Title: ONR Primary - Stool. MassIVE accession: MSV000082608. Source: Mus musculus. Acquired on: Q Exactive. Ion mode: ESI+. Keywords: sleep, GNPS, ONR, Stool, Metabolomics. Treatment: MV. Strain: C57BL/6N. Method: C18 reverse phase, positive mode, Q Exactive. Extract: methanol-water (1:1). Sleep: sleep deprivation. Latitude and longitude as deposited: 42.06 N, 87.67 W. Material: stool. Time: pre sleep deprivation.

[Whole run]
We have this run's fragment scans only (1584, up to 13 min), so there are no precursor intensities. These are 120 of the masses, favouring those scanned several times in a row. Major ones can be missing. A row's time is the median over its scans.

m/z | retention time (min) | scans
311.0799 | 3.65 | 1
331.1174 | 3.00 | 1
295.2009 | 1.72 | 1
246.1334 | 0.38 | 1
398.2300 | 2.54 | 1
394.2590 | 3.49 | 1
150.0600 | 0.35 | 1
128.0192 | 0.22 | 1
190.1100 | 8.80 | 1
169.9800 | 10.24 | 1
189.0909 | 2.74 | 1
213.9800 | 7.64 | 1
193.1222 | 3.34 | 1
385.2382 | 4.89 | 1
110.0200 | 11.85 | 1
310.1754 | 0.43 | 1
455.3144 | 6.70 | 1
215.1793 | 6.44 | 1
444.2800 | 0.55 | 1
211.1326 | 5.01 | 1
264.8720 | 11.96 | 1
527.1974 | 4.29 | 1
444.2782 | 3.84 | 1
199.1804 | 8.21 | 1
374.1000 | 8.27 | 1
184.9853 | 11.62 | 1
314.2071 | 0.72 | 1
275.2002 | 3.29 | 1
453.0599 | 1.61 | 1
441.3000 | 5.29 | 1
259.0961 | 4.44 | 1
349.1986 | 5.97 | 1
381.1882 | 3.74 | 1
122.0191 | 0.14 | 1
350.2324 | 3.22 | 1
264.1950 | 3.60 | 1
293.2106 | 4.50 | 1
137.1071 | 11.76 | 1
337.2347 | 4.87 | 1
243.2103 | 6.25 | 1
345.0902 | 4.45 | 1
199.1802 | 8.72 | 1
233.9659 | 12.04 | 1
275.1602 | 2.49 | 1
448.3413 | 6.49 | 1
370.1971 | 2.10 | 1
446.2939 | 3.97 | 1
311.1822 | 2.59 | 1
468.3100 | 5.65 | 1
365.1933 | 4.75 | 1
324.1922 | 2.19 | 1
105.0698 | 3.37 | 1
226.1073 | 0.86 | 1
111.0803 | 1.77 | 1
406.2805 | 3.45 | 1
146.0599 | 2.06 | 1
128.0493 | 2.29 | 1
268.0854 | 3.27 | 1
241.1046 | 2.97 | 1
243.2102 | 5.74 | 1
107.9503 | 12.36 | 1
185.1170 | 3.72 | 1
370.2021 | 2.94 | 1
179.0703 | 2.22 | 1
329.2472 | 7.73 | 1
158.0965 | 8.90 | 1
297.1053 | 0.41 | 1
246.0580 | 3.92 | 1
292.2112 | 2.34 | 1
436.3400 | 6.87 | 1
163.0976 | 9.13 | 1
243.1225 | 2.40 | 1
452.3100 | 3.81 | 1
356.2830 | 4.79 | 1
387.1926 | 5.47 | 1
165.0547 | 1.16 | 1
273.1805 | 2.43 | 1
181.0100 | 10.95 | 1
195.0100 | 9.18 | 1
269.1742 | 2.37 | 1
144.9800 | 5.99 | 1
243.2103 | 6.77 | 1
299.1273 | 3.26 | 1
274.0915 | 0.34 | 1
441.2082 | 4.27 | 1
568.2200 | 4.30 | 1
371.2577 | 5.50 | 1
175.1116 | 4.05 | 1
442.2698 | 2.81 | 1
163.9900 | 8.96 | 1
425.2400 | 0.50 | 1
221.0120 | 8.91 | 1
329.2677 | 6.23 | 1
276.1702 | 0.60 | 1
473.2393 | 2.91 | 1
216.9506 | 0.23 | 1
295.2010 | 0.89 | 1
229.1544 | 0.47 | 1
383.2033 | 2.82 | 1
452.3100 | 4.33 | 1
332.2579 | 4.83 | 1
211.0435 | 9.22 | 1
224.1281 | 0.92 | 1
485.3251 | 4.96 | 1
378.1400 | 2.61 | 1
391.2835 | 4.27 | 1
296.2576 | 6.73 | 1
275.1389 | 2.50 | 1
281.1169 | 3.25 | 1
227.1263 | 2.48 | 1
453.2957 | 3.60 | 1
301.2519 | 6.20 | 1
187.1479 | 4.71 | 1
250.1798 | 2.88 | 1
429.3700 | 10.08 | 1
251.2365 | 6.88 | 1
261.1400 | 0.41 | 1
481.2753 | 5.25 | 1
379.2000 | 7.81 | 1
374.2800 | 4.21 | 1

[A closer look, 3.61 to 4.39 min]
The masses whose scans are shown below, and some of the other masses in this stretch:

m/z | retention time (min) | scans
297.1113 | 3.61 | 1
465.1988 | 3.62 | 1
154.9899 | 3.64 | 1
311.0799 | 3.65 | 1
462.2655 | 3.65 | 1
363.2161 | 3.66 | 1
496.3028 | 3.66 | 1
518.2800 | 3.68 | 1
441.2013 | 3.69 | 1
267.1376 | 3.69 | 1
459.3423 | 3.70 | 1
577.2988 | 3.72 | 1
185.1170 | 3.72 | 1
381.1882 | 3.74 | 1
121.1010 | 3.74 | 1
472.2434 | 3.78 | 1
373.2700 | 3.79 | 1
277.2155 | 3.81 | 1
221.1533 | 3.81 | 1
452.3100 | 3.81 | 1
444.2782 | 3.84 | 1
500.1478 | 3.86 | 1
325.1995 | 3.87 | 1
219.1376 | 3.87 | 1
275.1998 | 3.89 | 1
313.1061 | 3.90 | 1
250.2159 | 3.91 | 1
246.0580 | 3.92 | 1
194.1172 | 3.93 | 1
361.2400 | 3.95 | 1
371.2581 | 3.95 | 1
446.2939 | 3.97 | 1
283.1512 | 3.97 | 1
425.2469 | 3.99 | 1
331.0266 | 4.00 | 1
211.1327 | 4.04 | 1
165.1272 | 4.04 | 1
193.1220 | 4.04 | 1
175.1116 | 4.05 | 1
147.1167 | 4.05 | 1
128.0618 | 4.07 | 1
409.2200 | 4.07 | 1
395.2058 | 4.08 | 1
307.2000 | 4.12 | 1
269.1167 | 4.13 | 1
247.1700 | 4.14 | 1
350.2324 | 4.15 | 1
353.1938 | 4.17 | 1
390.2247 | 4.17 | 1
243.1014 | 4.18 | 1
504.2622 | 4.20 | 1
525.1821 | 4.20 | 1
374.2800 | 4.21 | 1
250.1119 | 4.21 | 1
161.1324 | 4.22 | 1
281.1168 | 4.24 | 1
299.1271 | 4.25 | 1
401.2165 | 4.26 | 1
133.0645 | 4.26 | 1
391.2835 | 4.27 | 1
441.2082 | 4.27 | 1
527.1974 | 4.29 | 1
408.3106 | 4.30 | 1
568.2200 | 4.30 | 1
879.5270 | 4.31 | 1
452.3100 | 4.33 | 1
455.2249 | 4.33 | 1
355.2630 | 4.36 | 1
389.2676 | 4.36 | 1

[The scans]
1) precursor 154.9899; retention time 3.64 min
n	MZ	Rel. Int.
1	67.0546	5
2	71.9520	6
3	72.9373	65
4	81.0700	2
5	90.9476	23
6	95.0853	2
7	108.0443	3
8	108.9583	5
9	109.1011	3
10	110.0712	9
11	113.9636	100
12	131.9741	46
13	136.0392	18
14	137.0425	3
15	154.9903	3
Reads as inorganic or metal-containing ion. Estimated probability 0.80.

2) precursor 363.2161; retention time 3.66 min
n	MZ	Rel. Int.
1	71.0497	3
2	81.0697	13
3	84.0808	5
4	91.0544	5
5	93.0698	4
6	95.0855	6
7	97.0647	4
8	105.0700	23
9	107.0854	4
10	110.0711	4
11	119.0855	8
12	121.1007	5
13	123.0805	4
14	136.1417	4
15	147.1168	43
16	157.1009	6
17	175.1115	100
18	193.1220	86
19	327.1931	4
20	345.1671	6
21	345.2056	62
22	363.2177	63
Ion formula C21H31O5+; adduct and structure open. Estimated probability 1.00.
Annotated peaks: m/z 363.2177 C21H31O5+ precursor; m/z 345.2056 C21H29O4+; m/z 193.1220 C12H17O2+; m/z 175.1115 C12H15O+; m/z 157.1009 C12H13+; m/z 147.1168 C11H15+; m/z 121.1007 C9H13+; m/z 119.0855 C9H11+; m/z 105.0700 C8H9+; m/z 95.0855 C7H11+; m/z 93.0698 C7H9+; m/z 91.0544 C7H7+; m/z 81.0697 C6H9+

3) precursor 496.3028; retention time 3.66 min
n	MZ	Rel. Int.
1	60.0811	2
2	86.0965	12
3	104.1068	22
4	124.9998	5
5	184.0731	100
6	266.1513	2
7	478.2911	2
[M+H]+ of PC 15:0, C23H46NO8P. Estimated probability 0.95.
Annotated peaks: m/z 184.0731 C5H15NO4P+; m/z 124.9998 C2H6O4P+; m/z 104.1068 C5H14NO+; m/z 86.0965 C5H12N+

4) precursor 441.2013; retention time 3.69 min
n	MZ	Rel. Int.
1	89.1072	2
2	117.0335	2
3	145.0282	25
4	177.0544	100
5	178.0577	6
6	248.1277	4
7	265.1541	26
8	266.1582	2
[M+H]+, C24H28N2O6, C(CCNC(=O)C=Cc1ccc(O)c(OC)c1)CNC(=O)C=Cc1ccc(O)c(OC)c1, Diferuloyl putrescine [level 2].
Annotated peaks: m/z 265.1541 C14H21N2O3+ (*NCCCCNC(=O)C=Cc1ccc(O)c(OC)c1); m/z 248.1277 C14H18NO3+ (*CCCCNC(=O)C=Cc1ccc(O)c(OC)c1); m/z 177.0544 C10H9O3+ feruloyl acylium; m/z 145.0282 C9H5O2+; m/z 117.0335 C8H5O+

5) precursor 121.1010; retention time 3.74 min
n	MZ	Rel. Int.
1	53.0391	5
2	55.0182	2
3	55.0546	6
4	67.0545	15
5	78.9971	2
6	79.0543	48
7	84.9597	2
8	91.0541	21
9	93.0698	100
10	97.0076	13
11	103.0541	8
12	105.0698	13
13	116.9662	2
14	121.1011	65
Ion formula C9H13+; adduct and structure open. Estimated probability 1.00.
Annotated peaks: m/z 121.1011 C9H13+ precursor; m/z 105.0698 C8H9+; m/z 93.0698 C7H9+; m/z 91.0541 C7H7+; m/z 79.0543 C6H7+; m/z 67.0545 C5H7+; m/z 55.0546 C4H7+; m/z 53.0391 C4H5+

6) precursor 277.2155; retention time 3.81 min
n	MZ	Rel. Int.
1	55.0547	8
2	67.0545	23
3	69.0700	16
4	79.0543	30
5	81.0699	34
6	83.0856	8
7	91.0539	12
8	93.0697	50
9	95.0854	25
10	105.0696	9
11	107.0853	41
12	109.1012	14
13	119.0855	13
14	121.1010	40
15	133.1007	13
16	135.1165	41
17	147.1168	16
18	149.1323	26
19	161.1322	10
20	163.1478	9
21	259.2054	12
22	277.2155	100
Ion formula C18H29O2+; adduct and structure open. Estimated probability 1.00.
Annotated peaks: m/z 277.2155 C18H29O2+ precursor; m/z 259.2054 C18H27O+; m/z 163.1478 C12H19+; m/z 161.1322 C12H17+; m/z 149.1323 C11H17+; m/z 147.1168 C11H15+; m/z 135.1165 C10H15+; m/z 133.1007 C10H13+; m/z 121.1010 C9H13+; m/z 119.0855 C9H11+; m/z 109.1012 C8H13+; m/z 107.0853 C8H11+; m/z 105.0696 C8H9+; m/z 95.0854 C7H11+; m/z 93.0697 C7H9+; m/z 91.0539 C7H7+; m/z 83.0856 C6H11+; m/z 81.0699 C6H9+; m/z 79.0543 C6H7+; m/z 69.0700 C5H9+; m/z 67.0545 C5H7+; m/z 55.0547 C4H7+

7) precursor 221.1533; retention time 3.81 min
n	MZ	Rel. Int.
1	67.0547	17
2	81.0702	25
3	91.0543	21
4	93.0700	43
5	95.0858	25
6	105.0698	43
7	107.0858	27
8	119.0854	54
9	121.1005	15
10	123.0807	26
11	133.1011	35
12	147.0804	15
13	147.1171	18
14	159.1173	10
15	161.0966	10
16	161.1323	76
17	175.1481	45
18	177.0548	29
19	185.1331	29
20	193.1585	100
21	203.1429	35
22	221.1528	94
Ion formula C14H21O2+; adduct and structure open. Estimated probability 1.00.
Annotated peaks: m/z 221.1528 C14H21O2+ precursor; m/z 203.1429 C14H19O+; m/z 193.1585 C13H21O+; m/z 185.1331 C14H17+; m/z 175.1481 C13H19+; m/z 161.1323 C12H17+; m/z 161.0966 C11H13O+; m/z 159.1173 C12H15+; m/z 147.1171 C11H15+; m/z 147.0804 C10H11O+; m/z 133.1011 C10H13+; m/z 123.0807 C8H11O+; m/z 121.1005 C9H13+; m/z 119.0854 C9H11+; m/z 107.0858 C8H11+; m/z 105.0698 C8H9+; m/z 95.0858 C7H11+; m/z 93.0700 C7H9+; m/z 91.0543 C7H7+; m/z 81.0702 C6H9+; m/z 67.0547 C5H7+

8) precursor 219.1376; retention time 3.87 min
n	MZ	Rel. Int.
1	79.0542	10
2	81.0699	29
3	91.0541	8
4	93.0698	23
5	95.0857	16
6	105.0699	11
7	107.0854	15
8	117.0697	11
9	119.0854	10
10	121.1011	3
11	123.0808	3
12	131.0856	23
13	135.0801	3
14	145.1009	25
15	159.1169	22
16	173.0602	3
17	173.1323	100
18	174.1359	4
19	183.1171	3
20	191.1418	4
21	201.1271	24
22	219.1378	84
C14H19O2+; most likely C14H18O2 as [M+H]+. No structure assigned. Estimated probability 0.96.
Annotated peaks: m/z 219.1378 C14H19O2+ precursor; m/z 201.1271 C14H17O+; m/z 173.1323 C13H17+; m/z 159.1169 C12H15+; m/z 145.1009 C11H13+; m/z 131.0856 C10H11+; m/z 119.0854 C9H11+; m/z 117.0697 C9H9+; m/z 107.0854 C8H11+; m/z 105.0699 C8H9+; m/z 95.0857 C7H11+; m/z 93.0698 C7H9+; m/z 91.0541 C7H7+; m/z 81.0699 C6H9+; m/z 79.0542 C6H7+

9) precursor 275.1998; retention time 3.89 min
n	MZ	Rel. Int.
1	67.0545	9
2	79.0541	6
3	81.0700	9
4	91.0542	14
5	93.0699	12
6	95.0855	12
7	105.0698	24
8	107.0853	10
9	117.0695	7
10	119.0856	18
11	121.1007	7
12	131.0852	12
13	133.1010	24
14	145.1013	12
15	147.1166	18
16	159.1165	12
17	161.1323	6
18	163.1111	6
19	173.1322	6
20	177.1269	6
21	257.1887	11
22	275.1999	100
Ion formula C18H27O2+; adduct and structure open. Estimated probability 1.00.
Annotated peaks: m/z 275.1999 C18H27O2+ precursor; m/z 177.1269 C12H17O+; m/z 173.1322 C13H17+; m/z 163.1111 C11H15O+; m/z 161.1323 C12H17+; m/z 159.1165 C12H15+; m/z 147.1166 C11H15+; m/z 145.1013 C11H13+; m/z 133.1010 C10H13+; m/z 131.0852 C10H11+; m/z 121.1007 C9H13+; m/z 119.0856 C9H11+; m/z 117.0695 C9H9+; m/z 107.0853 C8H11+; m/z 105.0698 C8H9+; m/z 95.0855 C7H11+; m/z 93.0699 C7H9+; m/z 91.0542 C7H7+; m/z 81.0700 C6H9+; m/z 79.0541 C6H7+; m/z 67.0545 C5H7+

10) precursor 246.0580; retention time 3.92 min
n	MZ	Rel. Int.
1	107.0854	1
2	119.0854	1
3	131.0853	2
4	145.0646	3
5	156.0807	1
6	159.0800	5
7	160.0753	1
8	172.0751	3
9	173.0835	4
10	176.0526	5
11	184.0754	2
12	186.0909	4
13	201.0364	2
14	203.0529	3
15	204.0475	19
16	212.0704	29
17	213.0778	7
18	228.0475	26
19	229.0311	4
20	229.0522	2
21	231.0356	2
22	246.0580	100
C13H12NO2S+; most likely C13H11NO2S as [M+H]+. No structure assigned. Estimated probability 1.00.
Annotated peaks: m/z 246.0580 C13H12NO2S+ precursor; m/z 229.0311 C13H9O2S+; m/z 228.0475 C13H10NOS+; m/z 213.0778 C13H11NO2+•; m/z 212.0704 C13H10NO2+; m/z 204.0475 C11H10NOS+; m/z 203.0529 C12H11OS+; m/z 201.0364 C12H9OS+; m/z 186.0909 C12H12NO+; m/z 184.0754 C12H10NO+; m/z 176.0526 C10H10NS+; m/z 173.0835 C11H11NO+•; m/z 172.0751 C11H10NO+; m/z 159.0800 C11H11O+; m/z 145.0646 C10H9O+; m/z 131.0853 C10H11+

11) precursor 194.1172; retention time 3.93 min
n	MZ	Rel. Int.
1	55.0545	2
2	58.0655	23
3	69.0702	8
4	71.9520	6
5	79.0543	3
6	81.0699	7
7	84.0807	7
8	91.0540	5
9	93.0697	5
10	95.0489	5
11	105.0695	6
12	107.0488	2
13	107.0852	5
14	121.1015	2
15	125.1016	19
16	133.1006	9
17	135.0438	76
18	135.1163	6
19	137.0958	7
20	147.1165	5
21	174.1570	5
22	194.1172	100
Ion formula C11H16NO2+; adduct and structure open. Estimated probability 0.97.
Chance of each structure for C11H16NO2 [M]+: 0.24 (3-carboxyphenyl)methyl-trimethylazanium, C[N+](C)(C)Cc1cccc(C(=O)O)c1; 0.18 (4-carboxyphenyl)methyl-trimethylazanium, C[N+](C)(C)Cc1ccc(C(=O)O)cc1; 0.58 none of these
Annotated peaks: m/z 194.1172 C11H16NO2+ precursor; m/z 137.0958 C9H13O+; m/z 135.1163 C10H15+; m/z 135.0438 C8H7O2+; m/z 133.1006 C10H13+; m/z 107.0852 C8H11+; m/z 105.0695 C8H9+; m/z 95.0489 C6H7O+; m/z 93.0697 C7H9+; m/z 91.0540 C7H7+; m/z 84.0807 C5H10N+; m/z 81.0699 C6H9+; m/z 69.0702 C5H9+; m/z 58.0655 C3H8N+

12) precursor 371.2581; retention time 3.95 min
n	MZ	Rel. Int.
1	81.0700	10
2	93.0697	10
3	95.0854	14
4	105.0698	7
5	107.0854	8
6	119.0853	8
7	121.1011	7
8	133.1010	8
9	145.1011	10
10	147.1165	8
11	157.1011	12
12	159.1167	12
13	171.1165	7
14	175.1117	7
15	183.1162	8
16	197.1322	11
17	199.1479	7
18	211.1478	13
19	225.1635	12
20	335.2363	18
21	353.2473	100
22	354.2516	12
Ion formula C24H35O3+; adduct and structure open. Estimated probability 1.00.
Annotated peaks: m/z 353.2473 C24H33O2+; m/z 335.2363 C24H31O+; m/z 225.1635 C17H21+; m/z 211.1478 C16H19+; m/z 199.1479 C15H19+; m/z 197.1322 C15H17+; m/z 183.1162 C14H15+; m/z 175.1117 C12H15O+; m/z 171.1165 C13H15+; m/z 159.1167 C12H15+; m/z 157.1011 C12H13+; m/z 147.1165 C11H15+; m/z 145.1011 C11H13+; m/z 133.1010 C10H13+; m/z 121.1011 C9H13+; m/z 119.0853 C9H11+; m/z 107.0854 C8H11+; m/z 105.0698 C8H9+; m/z 95.0854 C7H11+; m/z 93.0697 C7H9+; m/z 81.0700 C6H9+

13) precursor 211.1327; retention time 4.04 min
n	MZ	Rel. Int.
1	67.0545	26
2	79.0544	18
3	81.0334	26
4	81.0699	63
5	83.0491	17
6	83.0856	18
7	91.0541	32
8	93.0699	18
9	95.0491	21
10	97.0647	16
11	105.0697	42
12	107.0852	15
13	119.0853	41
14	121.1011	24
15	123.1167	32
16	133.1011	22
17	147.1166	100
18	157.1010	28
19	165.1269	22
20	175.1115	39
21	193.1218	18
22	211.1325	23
Ion formula C12H19O3+; adduct and structure open. Estimated probability 1.00.
Annotated peaks: m/z 211.1325 C12H19O3+ precursor; m/z 193.1218 C12H17O2+; m/z 175.1115 C12H15O+; m/z 165.1269 C11H17O+; m/z 157.1010 C12H13+; m/z 147.1166 C11H15+; m/z 133.1011 C10H13+; m/z 123.1167 C9H15+; m/z 121.1011 C9H13+; m/z 119.0853 C9H11+; m/z 107.0852 C8H11+; m/z 105.0697 C8H9+; m/z 97.0647 C6H9O+; m/z 95.0491 C6H7O+; m/z 93.0699 C7H9+; m/z 91.0541 C7H7+; m/z 83.0856 C6H11+; m/z 83.0491 C5H7O+; m/z 81.0699 C6H9+; m/z 81.0334 C5H5O+; m/z 79.0544 C6H7+; m/z 67.0545 C5H7+

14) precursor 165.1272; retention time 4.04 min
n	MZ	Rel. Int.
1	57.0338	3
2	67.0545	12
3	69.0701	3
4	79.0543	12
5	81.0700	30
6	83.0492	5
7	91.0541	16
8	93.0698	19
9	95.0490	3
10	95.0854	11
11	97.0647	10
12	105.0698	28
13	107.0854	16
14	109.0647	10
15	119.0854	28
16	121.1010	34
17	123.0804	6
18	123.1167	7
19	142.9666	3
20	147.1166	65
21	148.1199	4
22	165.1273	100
Ion formula C11H17O+; adduct and structure open. May be an in-source fragment. Estimated probability 1.00.
Annotated peaks: m/z 165.1273 C11H17O+ precursor; m/z 147.1166 C11H15+; m/z 123.1167 C9H15+; m/z 123.0804 C8H11O+; m/z 121.1010 C9H13+; m/z 119.0854 C9H11+; m/z 109.0647 C7H9O+; m/z 107.0854 C8H11+; m/z 105.0698 C8H9+; m/z 97.0647 C6H9O+; m/z 95.0854 C7H11+; m/z 95.0490 C6H7O+; m/z 93.0698 C7H9+; m/z 91.0541 C7H7+; m/z 83.0492 C5H7O+; m/z 81.0700 C6H9+; m/z 79.0543 C6H7+; m/z 69.0701 C5H9+; m/z 67.0545 C5H7+; m/z 57.0338 C3H5O+

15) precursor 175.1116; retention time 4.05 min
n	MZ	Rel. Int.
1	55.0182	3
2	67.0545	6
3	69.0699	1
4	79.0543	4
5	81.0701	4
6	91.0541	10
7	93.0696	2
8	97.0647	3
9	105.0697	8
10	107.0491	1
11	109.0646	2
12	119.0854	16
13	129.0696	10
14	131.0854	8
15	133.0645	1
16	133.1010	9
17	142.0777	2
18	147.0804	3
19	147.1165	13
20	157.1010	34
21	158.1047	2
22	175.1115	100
Ion formula C12H15O+; adduct and structure open. May be an in-source fragment. Estimated probability 1.00.
Annotated peaks: m/z 175.1115 C12H15O+ precursor; m/z 157.1010 C12H13+; m/z 147.1165 C11H15+; m/z 147.0804 C10H11O+; m/z 133.1010 C10H13+; m/z 133.0645 C9H9O+; m/z 131.0854 C10H11+; m/z 129.0696 C10H9+; m/z 119.0854 C9H11+; m/z 109.0646 C7H9O+; m/z 105.0697 C8H9+; m/z 97.0647 C6H9O+; m/z 93.0696 C7H9+; m/z 91.0541 C7H7+; m/z 81.0701 C6H9+; m/z 79.0543 C6H7+; m/z 69.0699 C5H9+; m/z 67.0545 C5H7+; m/z 55.0182 C3H3O+

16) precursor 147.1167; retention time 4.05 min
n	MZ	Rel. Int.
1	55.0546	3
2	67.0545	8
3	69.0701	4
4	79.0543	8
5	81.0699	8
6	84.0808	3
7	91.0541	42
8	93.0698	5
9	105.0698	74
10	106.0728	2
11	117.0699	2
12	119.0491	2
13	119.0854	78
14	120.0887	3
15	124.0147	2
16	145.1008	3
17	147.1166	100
Ion formula C11H15+; adduct and structure open. Estimated probability 1.00.
Annotated peaks: m/z 147.1166 C11H15+ precursor; m/z 119.0854 C9H11+; m/z 105.0698 C8H9+; m/z 93.0698 C7H9+; m/z 91.0541 C7H7+; m/z 81.0699 C6H9+; m/z 79.0543 C6H7+; m/z 69.0701 C5H9+; m/z 67.0545 C5H7+

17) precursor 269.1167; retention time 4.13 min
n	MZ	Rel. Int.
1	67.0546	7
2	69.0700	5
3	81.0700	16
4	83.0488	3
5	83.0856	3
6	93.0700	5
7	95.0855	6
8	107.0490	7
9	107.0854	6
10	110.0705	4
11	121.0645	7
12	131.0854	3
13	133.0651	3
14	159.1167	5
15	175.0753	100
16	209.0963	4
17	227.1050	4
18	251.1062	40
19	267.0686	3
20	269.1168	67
Ion formula C17H17O3+; adduct and structure open. Estimated probability 1.00.
Annotated peaks: m/z 269.1168 C17H17O3+ precursor; m/z 251.1062 C17H15O2+; m/z 209.0963 C15H13O+; m/z 175.0753 C11H11O2+; m/z 121.0645 C8H9O+; m/z 107.0854 C8H11+; m/z 107.0490 C7H7O+; m/z 95.0855 C7H11+; m/z 93.0700 C7H9+; m/z 81.0700 C6H9+; m/z 69.0700 C5H9+; m/z 67.0546 C5H7+

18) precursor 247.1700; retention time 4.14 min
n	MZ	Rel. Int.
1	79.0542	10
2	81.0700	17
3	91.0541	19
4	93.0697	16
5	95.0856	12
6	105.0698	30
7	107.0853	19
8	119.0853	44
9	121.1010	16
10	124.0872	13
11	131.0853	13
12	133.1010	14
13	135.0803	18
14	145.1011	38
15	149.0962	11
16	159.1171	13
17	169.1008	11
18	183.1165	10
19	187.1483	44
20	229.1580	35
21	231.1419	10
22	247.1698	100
Ion formula C16H23O2+; adduct and structure open. Estimated probability 1.00.
Annotated peaks: m/z 247.1698 C16H23O2+ precursor; m/z 229.1580 C16H21O+; m/z 187.1483 C14H19+; m/z 183.1165 C14H15+; m/z 169.1008 C13H13+; m/z 159.1171 C12H15+; m/z 149.0962 C10H13O+; m/z 145.1011 C11H13+; m/z 135.0803 C9H11O+; m/z 133.1010 C10H13+; m/z 131.0853 C10H11+; m/z 121.1010 C9H13+; m/z 119.0853 C9H11+; m/z 107.0853 C8H11+; m/z 105.0698 C8H9+; m/z 95.0856 C7H11+; m/z 93.0697 C7H9+; m/z 91.0541 C7H7+; m/z 81.0700 C6H9+; m/z 79.0542 C6H7+

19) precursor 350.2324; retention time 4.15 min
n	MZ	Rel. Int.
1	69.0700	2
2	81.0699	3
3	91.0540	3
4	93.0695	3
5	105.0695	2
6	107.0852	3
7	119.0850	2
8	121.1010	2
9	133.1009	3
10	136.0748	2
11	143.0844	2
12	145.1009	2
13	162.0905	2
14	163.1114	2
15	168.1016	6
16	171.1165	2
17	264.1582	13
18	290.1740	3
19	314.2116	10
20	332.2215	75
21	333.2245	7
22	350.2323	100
Ion formula C20H32NO4+; adduct and structure open. Estimated probability 1.00.
Annotated peaks: m/z 350.2323 C20H32NO4+ precursor; m/z 332.2215 C20H30NO3+; m/z 314.2116 C20H28NO2+; m/z 290.1740 C17H24NO3+; m/z 264.1582 C15H22NO3+; m/z 168.1016 C9H14NO2+; m/z 133.1009 C10H13+; m/z 107.0852 C8H11+; m/z 93.0695 C7H9+; m/z 81.0699 C6H9+

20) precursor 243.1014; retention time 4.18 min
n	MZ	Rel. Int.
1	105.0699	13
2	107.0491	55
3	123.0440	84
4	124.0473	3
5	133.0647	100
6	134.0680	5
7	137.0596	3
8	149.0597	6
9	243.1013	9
[M+H]+, C15H14O3, Oc1ccc(C2COc3cc(O)ccc3C2)cc1, Equol [level 2].
Annotated peaks: m/z 243.1013 C15H15O3+ precursor; m/z 149.0597 C9H9O2+ (*C1COc2cc(O)ccc2C1); m/z 137.0596 C8H9O2+; m/z 133.0647 C9H9O+; m/z 123.0440 C7H7O2+; m/z 107.0491 C7H7O+ hydroxybenzyl; m/z 105.0699 C8H9+

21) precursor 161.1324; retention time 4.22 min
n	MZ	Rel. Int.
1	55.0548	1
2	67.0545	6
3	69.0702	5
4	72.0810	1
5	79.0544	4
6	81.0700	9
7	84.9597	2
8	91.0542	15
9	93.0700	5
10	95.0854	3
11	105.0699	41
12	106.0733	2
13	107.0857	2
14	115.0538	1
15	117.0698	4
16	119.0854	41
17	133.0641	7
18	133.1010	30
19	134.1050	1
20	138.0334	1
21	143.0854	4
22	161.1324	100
Ion formula C12H17+; adduct and structure open. Estimated probability 0.99.
Annotated peaks: m/z 161.1324 C12H17+ precursor; m/z 133.1010 C10H13+; m/z 119.0854 C9H11+; m/z 117.0698 C9H9+; m/z 107.0857 C8H11+; m/z 105.0699 C8H9+; m/z 95.0854 C7H11+; m/z 93.0700 C7H9+; m/z 91.0542 C7H7+; m/z 81.0700 C6H9+; m/z 79.0544 C6H7+; m/z 69.0702 C5H9+; m/z 67.0545 C5H7+

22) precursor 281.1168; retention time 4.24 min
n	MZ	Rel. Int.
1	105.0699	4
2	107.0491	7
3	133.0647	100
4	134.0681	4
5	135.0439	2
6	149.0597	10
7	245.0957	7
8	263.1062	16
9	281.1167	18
Ion formula C18H17O3+; adduct and structure open. Estimated probability 0.98.
Annotated peaks: m/z 281.1167 C18H17O3+ precursor; m/z 263.1062 C18H15O2+; m/z 245.0957 C18H13O+; m/z 149.0597 C9H9O2+; m/z 133.0647 C9H9O+; m/z 107.0491 C7H7O+; m/z 105.0699 C8H9+

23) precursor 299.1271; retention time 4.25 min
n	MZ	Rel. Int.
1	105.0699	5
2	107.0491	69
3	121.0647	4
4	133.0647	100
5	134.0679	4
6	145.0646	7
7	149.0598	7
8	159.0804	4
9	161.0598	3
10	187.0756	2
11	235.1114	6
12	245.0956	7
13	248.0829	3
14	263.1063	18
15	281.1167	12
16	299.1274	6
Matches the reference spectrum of Enterolactone. Formula C18H18O4, ion [M+H]+, structure O=C1OCC(Cc2cccc(O)c2)C1Cc1cccc(O)c1.
Annotated peaks: m/z 299.1274 C18H19O4+ precursor; m/z 281.1167 C18H17O3+; m/z 263.1063 C18H15O2+; m/z 245.0956 C18H13O+; m/z 235.1114 C17H15O+; m/z 187.0756 C12H11O2+; m/z 161.0598 C10H9O2+; m/z 159.0804 C11H11O+; m/z 149.0598 C9H9O2+; m/z 145.0646 C10H9O+; m/z 133.0647 C9H9O+; m/z 121.0647 C8H9O+; m/z 107.0491 C7H7O+ (*Cc1cccc(O)c1); m/z 105.0699 C8H9+

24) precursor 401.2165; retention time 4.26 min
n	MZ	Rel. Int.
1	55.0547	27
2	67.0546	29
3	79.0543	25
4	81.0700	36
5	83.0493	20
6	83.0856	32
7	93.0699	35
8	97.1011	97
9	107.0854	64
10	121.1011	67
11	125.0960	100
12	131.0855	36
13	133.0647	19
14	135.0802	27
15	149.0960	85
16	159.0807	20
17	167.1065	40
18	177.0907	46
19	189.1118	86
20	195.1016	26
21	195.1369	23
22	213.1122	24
C20H33O8+; most likely C20H32O8 as [M+H]+. No structure assigned. Estimated probability 0.92.
Annotated peaks: m/z 213.1122 C11H17O4+; m/z 195.1369 C12H19O2+; m/z 195.1016 C11H15O3+; m/z 189.1118 C9H17O4+; m/z 177.0907 C11H13O2+; m/z 167.1065 C10H15O2+; m/z 159.0807 C11H11O+; m/z 149.0960 C10H13O+; m/z 135.0802 C9H11O+; m/z 133.0647 C9H9O+; m/z 131.0855 C10H11+; m/z 125.0960 C8H13O+; m/z 121.1011 C9H13+; m/z 107.0854 C8H11+; m/z 97.1011 C7H13+; m/z 93.0699 C7H9+; m/z 83.0856 C6H11+; m/z 83.0493 C5H7O+; m/z 81.0700 C6H9+; m/z 79.0543 C6H7+; m/z 67.0546 C5H7+; m/z 55.0547 C4H7+

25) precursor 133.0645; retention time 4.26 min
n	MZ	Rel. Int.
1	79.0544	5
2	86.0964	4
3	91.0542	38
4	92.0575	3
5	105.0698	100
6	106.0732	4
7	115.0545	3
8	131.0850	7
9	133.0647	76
Ion formula C9H9O+; adduct and structure open. Estimated probability 1.00.
Annotated peaks: m/z 133.0647 C9H9O+ precursor; m/z 105.0698 C8H9+; m/z 91.0542 C7H7+; m/z 79.0544 C6H7+

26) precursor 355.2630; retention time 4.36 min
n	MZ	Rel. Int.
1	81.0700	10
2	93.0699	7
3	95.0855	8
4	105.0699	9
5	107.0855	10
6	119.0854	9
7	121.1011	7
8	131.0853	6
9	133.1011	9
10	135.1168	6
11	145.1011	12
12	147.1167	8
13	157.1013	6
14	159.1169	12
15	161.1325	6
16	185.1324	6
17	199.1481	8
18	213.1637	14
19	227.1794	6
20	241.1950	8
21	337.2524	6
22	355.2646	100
Ion formula C24H35O2+; adduct and structure open. Estimated probability 1.00. Likely class: Steroids and steroid derivatives.
Annotated peaks: m/z 355.2646 C24H35O2+ precursor; m/z 337.2524 C24H33O+; m/z 241.1950 C18H25+; m/z 227.1794 C17H23+; m/z 213.1637 C16H21+; m/z 199.1481 C15H19+; m/z 185.1324 C14H17+; m/z 161.1325 C12H17+; m/z 159.1169 C12H15+; m/z 157.1013 C12H13+; m/z 147.1167 C11H15+; m/z 145.1011 C11H13+; m/z 135.1168 C10H15+; m/z 133.1011 C10H13+; m/z 131.0853 C10H11+; m/z 121.1011 C9H13+; m/z 119.0854 C9H11+; m/z 107.0855 C8H11+; m/z 105.0699 C8H9+; m/z 95.0855 C7H11+; m/z 93.0699 C7H9+; m/z 81.0700 C6H9+

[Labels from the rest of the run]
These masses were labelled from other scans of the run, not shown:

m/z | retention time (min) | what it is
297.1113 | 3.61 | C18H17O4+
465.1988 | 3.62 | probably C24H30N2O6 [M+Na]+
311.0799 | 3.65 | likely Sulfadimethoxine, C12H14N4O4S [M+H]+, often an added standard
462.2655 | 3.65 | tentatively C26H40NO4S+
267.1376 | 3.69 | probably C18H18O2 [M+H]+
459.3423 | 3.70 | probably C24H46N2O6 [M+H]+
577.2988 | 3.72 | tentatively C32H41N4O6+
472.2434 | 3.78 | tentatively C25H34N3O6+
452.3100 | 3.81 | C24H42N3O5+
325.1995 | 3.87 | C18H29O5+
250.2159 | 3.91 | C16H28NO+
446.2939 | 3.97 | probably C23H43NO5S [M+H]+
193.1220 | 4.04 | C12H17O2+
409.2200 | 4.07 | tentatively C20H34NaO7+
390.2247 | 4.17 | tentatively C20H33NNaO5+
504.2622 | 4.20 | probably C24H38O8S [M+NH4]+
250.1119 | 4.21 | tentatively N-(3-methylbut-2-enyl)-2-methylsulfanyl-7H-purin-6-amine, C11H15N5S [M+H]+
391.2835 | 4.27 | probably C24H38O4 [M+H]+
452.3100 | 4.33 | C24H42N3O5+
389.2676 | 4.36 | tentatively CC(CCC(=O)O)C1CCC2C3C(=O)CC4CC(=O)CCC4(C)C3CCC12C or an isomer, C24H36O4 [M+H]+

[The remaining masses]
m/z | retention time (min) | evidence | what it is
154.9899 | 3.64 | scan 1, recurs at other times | probably an inorganic or metal-containing ion (perhaps background, or a peak's tail)
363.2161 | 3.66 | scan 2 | C21H31O5+
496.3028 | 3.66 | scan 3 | PC 15:0, C23H46NO8P [M+H]+
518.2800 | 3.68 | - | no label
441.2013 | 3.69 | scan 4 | putatively Diferuloyl putrescine, C24H28N2O6 [M+H]+
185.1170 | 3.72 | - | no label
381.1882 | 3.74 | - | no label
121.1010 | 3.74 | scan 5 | C9H13+
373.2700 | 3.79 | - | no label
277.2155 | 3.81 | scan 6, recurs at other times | C18H29O2+ (perhaps background, or a peak's tail)
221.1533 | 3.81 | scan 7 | C14H21O2+
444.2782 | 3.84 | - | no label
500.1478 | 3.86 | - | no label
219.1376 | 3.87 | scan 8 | probably C14H18O2 [M+H]+
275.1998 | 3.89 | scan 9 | C18H27O2+
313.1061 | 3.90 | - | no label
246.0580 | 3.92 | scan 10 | probably C13H11NO2S [M+H]+
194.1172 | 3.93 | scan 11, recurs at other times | C11H16NO2+ (perhaps background, or a peak's tail)
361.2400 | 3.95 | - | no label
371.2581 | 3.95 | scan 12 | C24H35O3+
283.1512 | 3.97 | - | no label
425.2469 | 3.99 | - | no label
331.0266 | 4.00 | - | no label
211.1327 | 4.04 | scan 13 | C12H19O3+
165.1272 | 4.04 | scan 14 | C11H17O+
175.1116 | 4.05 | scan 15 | C12H15O+
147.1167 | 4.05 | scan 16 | C11H15+
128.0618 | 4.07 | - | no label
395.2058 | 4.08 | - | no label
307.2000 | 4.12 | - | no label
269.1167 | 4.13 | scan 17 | C17H17O3+
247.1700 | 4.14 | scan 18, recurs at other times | C16H23O2+ (perhaps background, or a peak's tail)
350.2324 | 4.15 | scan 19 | C20H32NO4+
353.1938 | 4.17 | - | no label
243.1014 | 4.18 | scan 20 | putatively Equol, C15H14O3 [M+H]+
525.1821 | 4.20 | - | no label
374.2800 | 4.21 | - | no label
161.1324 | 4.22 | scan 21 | C12H17+
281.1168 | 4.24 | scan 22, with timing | probably [M+H-H2O]+ of the molecule that gives 299.1271 (putatively Enterolactone)
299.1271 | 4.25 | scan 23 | putatively Enterolactone, C18H18O4 [M+H]+
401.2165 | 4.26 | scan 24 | probably C20H32O8 [M+H]+
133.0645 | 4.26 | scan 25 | C9H9O+
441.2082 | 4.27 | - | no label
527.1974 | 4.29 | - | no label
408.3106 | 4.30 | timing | probably [M+NH4]+ of the molecule that gives 391.2835 (C24H38O4)
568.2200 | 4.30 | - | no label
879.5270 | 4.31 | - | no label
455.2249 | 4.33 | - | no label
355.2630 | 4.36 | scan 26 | C24H35O2+

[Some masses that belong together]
- At 4.25 min, 2 masses probably come from one molecule, putatively Enterolactone (C18H18O4): 299.1271 [M+H]+ and 281.1168 [M+H-H2O]+.
- At 4.27 min, 2 masses probably come from one molecule, C24H38O4: 391.2835 [M+H]+ and 408.3106 [M+NH4]+.